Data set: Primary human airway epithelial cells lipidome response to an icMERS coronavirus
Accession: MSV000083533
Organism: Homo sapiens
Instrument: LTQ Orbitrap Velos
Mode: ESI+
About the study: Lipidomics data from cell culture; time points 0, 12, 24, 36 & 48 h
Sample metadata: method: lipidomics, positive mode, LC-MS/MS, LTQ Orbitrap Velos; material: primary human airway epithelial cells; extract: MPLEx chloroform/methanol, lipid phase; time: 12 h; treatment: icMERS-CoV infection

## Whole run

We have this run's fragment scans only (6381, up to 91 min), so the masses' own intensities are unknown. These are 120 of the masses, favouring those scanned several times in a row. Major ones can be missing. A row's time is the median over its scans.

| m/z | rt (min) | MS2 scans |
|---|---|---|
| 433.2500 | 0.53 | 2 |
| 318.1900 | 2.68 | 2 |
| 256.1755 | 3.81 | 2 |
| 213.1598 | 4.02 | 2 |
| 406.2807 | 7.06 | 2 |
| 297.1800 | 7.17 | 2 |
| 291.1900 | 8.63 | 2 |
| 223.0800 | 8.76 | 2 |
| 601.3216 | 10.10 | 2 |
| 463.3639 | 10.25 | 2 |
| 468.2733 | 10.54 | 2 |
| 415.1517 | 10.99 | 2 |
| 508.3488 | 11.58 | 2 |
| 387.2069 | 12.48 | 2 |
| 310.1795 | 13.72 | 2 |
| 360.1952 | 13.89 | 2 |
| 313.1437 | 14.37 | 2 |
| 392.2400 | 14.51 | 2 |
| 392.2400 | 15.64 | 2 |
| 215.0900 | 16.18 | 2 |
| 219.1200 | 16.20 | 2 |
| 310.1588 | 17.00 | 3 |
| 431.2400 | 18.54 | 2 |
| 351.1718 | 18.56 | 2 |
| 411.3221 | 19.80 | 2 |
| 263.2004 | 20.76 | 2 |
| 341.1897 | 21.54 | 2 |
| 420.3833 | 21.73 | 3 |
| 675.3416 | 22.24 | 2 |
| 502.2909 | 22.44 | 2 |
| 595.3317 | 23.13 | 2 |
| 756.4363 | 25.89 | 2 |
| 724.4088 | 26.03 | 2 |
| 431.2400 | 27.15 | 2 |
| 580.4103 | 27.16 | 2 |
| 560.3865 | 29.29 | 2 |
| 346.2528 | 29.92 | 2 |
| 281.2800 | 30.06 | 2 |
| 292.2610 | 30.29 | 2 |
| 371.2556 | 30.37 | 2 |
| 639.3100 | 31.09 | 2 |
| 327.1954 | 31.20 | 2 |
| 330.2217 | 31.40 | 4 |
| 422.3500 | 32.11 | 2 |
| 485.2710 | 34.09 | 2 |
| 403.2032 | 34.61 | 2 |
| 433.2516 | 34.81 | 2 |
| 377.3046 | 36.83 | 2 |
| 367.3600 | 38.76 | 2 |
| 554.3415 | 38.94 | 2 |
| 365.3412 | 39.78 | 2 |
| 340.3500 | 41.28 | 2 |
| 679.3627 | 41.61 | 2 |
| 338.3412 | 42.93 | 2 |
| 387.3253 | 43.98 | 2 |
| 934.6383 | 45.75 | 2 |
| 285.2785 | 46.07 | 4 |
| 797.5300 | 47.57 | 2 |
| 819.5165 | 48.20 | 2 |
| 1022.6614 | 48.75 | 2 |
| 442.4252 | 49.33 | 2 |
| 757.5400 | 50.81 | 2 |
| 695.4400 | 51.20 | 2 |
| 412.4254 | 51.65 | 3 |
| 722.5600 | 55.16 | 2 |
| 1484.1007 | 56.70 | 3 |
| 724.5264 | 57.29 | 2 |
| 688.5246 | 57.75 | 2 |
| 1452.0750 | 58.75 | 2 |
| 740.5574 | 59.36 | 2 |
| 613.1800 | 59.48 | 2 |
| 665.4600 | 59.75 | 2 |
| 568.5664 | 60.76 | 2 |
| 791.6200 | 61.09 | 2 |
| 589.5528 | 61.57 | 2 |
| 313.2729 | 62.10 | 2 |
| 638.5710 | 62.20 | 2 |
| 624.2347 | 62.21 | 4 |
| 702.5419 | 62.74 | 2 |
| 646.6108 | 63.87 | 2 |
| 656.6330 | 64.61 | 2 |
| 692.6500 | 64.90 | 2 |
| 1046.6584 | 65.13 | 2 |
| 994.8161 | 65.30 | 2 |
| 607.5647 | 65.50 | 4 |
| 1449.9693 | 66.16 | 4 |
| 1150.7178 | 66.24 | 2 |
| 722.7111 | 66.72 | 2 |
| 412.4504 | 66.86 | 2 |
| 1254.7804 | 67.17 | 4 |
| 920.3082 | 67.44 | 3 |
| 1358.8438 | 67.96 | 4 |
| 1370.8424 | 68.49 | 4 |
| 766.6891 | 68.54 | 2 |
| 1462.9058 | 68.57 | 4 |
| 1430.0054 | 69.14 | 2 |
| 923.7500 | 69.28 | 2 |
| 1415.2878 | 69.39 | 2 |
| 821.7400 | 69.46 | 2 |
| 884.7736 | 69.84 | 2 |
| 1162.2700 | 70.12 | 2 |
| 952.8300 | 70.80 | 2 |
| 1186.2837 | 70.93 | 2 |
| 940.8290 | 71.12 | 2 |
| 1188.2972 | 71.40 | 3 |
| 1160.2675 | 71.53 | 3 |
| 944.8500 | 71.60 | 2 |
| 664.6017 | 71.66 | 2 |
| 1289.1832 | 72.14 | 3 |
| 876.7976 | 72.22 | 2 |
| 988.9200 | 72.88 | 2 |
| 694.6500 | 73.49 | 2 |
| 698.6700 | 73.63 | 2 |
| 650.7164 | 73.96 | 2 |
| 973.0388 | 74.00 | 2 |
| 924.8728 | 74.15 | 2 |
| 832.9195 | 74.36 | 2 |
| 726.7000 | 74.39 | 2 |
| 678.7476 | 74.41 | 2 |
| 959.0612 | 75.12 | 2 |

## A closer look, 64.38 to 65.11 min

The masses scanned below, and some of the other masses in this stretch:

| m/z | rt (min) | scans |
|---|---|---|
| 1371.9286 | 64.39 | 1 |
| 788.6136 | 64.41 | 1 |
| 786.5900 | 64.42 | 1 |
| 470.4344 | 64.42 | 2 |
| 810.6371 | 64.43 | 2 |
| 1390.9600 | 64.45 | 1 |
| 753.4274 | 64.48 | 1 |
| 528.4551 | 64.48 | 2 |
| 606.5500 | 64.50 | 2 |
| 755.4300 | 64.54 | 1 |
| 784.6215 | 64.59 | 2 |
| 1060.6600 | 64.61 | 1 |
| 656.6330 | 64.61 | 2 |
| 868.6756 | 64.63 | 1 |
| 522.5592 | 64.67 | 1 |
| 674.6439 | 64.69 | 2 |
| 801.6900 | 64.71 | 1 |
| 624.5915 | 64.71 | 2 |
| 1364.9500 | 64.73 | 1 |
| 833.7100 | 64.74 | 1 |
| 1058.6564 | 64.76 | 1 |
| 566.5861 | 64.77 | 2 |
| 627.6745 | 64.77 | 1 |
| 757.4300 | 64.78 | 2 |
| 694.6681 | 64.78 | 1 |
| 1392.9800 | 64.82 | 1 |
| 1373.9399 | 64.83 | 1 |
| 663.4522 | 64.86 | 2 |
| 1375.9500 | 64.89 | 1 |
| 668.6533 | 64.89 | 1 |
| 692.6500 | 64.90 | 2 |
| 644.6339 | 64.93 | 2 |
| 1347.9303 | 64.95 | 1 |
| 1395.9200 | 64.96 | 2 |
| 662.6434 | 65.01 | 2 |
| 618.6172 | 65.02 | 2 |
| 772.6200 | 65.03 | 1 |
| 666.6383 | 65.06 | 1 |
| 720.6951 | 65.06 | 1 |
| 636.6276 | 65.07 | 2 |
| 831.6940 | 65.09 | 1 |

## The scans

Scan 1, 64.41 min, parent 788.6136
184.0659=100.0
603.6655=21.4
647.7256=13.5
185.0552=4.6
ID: Ion formula probably C44H87NO8P+.

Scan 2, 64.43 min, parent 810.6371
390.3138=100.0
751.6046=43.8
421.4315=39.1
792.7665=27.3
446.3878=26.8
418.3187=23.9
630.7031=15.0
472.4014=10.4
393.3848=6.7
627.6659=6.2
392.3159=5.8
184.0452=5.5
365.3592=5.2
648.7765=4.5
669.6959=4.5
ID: Tentatively the lipid PE 42:2 (C47H90NO8P, [M+H-H2O]+).

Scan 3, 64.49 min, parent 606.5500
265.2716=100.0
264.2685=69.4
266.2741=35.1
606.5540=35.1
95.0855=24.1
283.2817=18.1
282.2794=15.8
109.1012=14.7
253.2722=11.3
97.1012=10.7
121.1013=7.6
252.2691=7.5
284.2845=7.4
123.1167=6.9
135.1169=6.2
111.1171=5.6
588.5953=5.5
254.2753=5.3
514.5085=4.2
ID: Small ions: 135.1169 C10H15+, 123.1167 C9H15+, 121.1013 C9H13+, 111.1171 C8H15+, 109.1012 C8H13+, 97.1012 C7H13+, 95.0855 C7H11+.

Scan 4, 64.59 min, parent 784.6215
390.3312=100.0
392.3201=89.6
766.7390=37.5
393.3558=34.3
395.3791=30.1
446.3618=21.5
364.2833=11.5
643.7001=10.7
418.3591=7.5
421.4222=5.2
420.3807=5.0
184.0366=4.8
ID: The ion is C45H87NO7P+. A better scan would help confirm this.

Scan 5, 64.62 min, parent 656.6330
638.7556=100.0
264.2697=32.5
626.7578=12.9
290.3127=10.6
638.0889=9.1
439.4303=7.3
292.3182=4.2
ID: Ion formula probably C44H82NO2+. A better scan would help confirm this. Much of the strong signal is not assigned to this ion.

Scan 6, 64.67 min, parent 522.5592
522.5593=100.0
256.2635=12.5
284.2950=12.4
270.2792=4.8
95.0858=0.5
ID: Ion formula probably C35H72NO+. Estimated probability 0.83.
Fragment ions:
- m/z 95.0858 C7H11+
- m/z 256.2635 C16H34NO+
- m/z 270.2792 C17H36NO+
- m/z 284.2950 C18H38NO+
- m/z 522.5593 C35H72NO+ precursor

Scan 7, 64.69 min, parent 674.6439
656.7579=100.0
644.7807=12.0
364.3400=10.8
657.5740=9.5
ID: Likely inorganic or metal-containing ion. Estimated probability 0.65.

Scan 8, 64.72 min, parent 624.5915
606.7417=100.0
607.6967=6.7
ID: Ion formula probably C39H78NO4+.

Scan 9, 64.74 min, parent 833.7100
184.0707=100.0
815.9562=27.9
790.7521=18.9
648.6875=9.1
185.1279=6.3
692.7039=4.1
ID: Ion formula probably C47H98N2O7P+.

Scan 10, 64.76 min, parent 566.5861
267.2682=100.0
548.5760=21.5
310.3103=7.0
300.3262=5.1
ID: Likely formula C37H75NO2 ([M+H]+, ion C37H76NO2+). Estimated probability 0.91.
Fragment ions:
- m/z 267.2682 C18H35O+
- m/z 300.3262 C19H42NO+
- m/z 310.3103 C20H40NO+
- m/z 548.5760 C37H74NO+ (H2O lost)

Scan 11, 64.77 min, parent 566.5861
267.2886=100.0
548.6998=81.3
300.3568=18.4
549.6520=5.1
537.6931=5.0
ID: The ion is C37H76NO2+. A better scan would help confirm this. Much of the strong signal is not assigned to this ion.

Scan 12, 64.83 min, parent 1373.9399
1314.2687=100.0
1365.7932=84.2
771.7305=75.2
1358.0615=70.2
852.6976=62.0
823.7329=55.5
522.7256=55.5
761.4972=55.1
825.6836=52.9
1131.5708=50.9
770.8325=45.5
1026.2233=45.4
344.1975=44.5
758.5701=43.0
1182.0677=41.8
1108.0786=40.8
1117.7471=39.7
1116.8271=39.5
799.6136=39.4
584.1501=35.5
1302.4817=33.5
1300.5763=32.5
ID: Ion formula probably C75H139O17P2+. Another ion of the same compound would help confirm this. Much of the strong signal is not assigned to this ion.

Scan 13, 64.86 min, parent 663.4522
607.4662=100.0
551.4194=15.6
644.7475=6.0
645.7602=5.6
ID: Likely Tris(2,4-di-tert-butylphenyl)phosphate, CC(C)(C)c1ccc(OP(=O)(Oc2ccc(C(C)(C)C)cc2C(C)(C)C)Oc2ccc(C(C)(C)C)cc2C(C)(C)C)c(C(C)(C)C)c1 (C42H63O4P, [M+H]+). A better scan would help confirm this. Estimated probability 0.74.
Structure candidates for C42H63O4P [M+H]+, most likely first:
- Tris(2,4-di-tert-butylphenyl)phosphate, CC(C)(C)c1ccc(OP(=O)(Oc2ccc(C(C)(C)C)cc2C(C)(C)C)Oc2ccc(C(C)(C)C)cc2C(C)(C)C)c(C(C)(C)C)c1: 0.74
- tris(3,5-ditert-butylphenyl) phosphate, CC(C)(C)c1cc(OP(=O)(Oc2cc(C(C)(C)C)cc(C(C)(C)C)c2)Oc2cc(C(C)(C)C)cc(C(C)(C)C)c2)cc(C(C)(C)C)c1: 0.04
- other: 0.22

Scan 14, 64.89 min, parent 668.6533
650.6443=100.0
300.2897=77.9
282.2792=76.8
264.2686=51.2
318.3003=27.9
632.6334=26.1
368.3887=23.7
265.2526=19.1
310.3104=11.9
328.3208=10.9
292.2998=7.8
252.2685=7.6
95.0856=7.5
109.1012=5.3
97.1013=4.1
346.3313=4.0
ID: Likely formula C42H85NO4 ([M+H]+, ion C42H86NO4+). Estimated probability 0.97.
Fragment ions:
- m/z 95.0856 C7H11+
- m/z 97.1013 C7H13+
- m/z 109.1012 C8H13+
- m/z 252.2685 C17H34N+
- m/z 264.2686 C18H34N+
- m/z 265.2526 C18H33O+
- m/z 282.2792 C18H36NO+
- m/z 292.2998 C20H38N+
- m/z 300.2897 C18H38NO2+
- m/z 310.3104 C20H40NO+
- m/z 318.3003 C18H40NO3+
- m/z 328.3208 C20H42NO2+
- m/z 346.3313 C20H44NO3+
- m/z 368.3887 C24H50NO+
- m/z 632.6334 C42H82NO2+ (2 H2O lost)
- m/z 650.6443 C42H84NO3+ (H2O lost)

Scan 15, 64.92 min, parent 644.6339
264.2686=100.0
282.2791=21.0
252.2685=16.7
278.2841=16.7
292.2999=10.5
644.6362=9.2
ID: Cer 18:1;O2/25:1, C43H83NO3, [M+H-H2O]+; ceramide by its class-specific fragments.
Fragment ions:
- m/z 252.2685 C17H34N+
- m/z 264.2686 C18H34N+
- m/z 278.2841 C19H36N+
- m/z 282.2791 C18H36NO+
- m/z 292.2999 C20H38N+
- m/z 644.6362 C43H82NO2+ precursor

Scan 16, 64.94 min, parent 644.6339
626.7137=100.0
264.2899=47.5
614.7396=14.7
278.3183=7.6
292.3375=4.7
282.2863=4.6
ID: The ion is C43H82NO2+. A better scan would help confirm this. Much of the strong signal is not assigned to this ion.

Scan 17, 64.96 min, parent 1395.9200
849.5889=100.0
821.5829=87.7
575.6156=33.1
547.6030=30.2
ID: Ion formula probably C75H138NaO17P2+. A better scan would help confirm this. Much of the strong signal is not assigned to this ion.

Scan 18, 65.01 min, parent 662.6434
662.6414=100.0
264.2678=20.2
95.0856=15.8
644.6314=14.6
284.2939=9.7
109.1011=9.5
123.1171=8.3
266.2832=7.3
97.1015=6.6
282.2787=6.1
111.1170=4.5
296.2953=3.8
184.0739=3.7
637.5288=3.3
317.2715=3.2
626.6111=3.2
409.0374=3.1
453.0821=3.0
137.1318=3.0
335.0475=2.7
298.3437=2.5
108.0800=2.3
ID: Appears at about the same time as scan 15, and together they fit one molecule, C43H83NO3, as [M+H-H2O]+ there and [M+H]+ here. ceramide; Cer 18:1;O2/25:1; C43H83NO3; [M+H]+.
Fragment ions:
- m/z 95.0856 C7H11+
- m/z 97.1015 C7H13+
- m/z 108.0800 C7H10N+
- m/z 109.1011 C8H13+
- m/z 111.1170 C8H15+
- m/z 123.1171 C9H15+
- m/z 137.1318 C10H17+
- m/z 264.2678 C18H34N+
- m/z 266.2832 C18H36N+
- m/z 282.2787 C18H36NO+
- m/z 284.2939 C18H38NO+
- m/z 296.2953 C19H38NO+
- m/z 317.2715 C21H35NO+•
- m/z 644.6314 C43H82NO2+ (H2O lost)
- m/z 662.6414 C43H84NO3+ precursor

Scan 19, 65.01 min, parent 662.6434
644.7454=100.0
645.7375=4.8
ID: Appears at about the same time as scan 15, and the two masses fit one molecule, C43H83NO3, as [M+H-H2O]+ there and [M+H]+ here. The ion is then C43H84NO3+.

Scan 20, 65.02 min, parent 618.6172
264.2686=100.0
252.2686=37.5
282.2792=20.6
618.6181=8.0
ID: The ion is C41H80NO2+. Estimated probability 1.00.
Fragment ions:
- m/z 252.2686 C17H34N+
- m/z 264.2686 C18H34N+
- m/z 282.2792 C18H36NO+
- m/z 618.6181 C41H80NO2+ precursor

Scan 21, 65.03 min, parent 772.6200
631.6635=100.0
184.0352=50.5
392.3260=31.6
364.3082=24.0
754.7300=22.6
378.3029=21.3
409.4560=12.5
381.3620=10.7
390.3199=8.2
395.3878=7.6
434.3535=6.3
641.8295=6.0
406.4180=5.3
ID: Ion formula probably C44H87NO7P+.
Fragment ions:
- m/z 395.3878 C26H51O2+

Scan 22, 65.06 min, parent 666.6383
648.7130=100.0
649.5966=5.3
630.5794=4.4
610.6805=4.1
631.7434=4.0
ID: The ion is C42H84NO4+. A better scan would help confirm this. Much of the strong signal is not assigned to this ion.

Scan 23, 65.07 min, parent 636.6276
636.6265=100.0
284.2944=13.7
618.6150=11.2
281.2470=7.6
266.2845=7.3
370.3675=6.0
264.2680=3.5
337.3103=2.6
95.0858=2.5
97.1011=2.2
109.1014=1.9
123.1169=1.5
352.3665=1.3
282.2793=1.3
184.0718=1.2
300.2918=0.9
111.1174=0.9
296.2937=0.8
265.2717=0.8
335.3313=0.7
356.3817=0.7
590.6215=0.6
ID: Likely formula C41H81NO3 ([M+H]+, ion C41H82NO3+). Estimated probability 0.94. Likely class: Sphingolipids.
Fragment ions:
- m/z 95.0858 C7H11+
- m/z 97.1011 C7H13+
- m/z 109.1014 C8H13+
- m/z 111.1174 C8H15+
- m/z 123.1169 C9H15+
- m/z 264.2680 C18H34N+
- m/z 266.2845 C18H36N+
- m/z 281.2470 C18H33O2+
- m/z 282.2793 C18H36NO+
- m/z 284.2944 C18H38NO+
- m/z 296.2937 C19H38NO+
- m/z 335.3313 C23H43O+
- m/z 337.3103 C22H41O2+
- m/z 370.3675 C23H48NO2+
- m/z 590.6215 C40H80NO+ (CH2O2 lost)
- m/z 618.6150 C41H80NO2+ (H2O lost)
- m/z 636.6265 C41H82NO3+ precursor

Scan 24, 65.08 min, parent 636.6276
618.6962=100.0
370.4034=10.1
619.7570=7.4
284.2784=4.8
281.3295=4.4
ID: Ion formula probably C41H82NO3+.

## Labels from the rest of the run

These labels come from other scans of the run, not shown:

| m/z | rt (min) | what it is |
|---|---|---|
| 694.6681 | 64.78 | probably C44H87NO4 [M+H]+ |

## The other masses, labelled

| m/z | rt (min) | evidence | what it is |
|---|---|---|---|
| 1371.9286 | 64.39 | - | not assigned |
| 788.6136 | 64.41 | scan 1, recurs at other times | tentatively C44H87NO8P+ (perhaps background, or a peak's tail) |
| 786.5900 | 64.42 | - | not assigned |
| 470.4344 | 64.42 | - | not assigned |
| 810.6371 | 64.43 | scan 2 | tentatively PE 42:2, C47H90NO8P [M+H-H2O]+ |
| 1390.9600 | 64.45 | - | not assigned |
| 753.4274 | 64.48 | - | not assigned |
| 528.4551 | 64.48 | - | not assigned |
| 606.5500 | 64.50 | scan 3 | not assigned |
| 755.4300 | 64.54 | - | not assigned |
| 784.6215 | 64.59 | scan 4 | probably C45H87NO7P+ |
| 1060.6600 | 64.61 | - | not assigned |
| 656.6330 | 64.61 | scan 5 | tentatively C44H82NO2+ (the spectrum may be mixed) |
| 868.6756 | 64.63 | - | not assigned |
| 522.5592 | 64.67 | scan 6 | tentatively C35H72NO+ |
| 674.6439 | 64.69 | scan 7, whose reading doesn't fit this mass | not assigned |
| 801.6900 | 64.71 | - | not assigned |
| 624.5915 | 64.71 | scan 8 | tentatively C39H78NO4+ |
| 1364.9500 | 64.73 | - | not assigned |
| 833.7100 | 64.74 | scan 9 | tentatively C47H98N2O7P+ |
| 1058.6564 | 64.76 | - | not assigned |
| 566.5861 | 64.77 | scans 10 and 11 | probably C37H75NO2 [M+H]+ |
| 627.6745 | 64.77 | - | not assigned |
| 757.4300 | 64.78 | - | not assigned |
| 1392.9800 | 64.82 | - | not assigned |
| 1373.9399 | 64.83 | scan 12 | tentatively C75H139O17P2+ (the spectrum may be mixed) |
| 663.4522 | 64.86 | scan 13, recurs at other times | likely Tris(2,4-di-tert-butylphenyl)phosphate, C42H63O4P [M+H]+, usually a lab contaminant (perhaps background, or a peak's tail) |
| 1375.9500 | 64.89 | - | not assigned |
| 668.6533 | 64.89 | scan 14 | probably C42H85NO4 [M+H]+ |
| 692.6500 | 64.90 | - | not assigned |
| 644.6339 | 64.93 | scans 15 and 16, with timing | probably [M+H-H2O]+ of the molecule that gives 662.6434 (Cer 18:1;O2/25:1) |
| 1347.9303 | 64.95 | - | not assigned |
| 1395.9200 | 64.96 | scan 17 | tentatively C75H138NaO17P2+ (the spectrum may be mixed) |
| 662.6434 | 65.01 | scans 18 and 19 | Cer 18:1;O2/25:1, C43H83NO3 [M+H]+ |
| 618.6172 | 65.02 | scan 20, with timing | probably [M+H-H2O]+ of the molecule that gives 636.6276 (C41H81NO3) |
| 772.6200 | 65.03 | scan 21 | tentatively C44H87NO7P+ |
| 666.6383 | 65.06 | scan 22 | probably C42H84NO4+ (the spectrum may be mixed) |
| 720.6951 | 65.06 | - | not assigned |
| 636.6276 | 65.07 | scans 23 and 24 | probably C41H81NO3 [M+H]+ |
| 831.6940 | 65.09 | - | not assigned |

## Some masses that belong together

- At 65.01 min, 2 masses probably come from one molecule, Cer 18:1;O2/25:1 (C43H83NO3): 662.6434 [M+H]+ and 644.6339 [M+H-H2O]+.
- At 65.07 min, 2 masses probably come from one molecule, C41H81NO3: 636.6276 [M+H]+ and 618.6172 [M+H-H2O]+.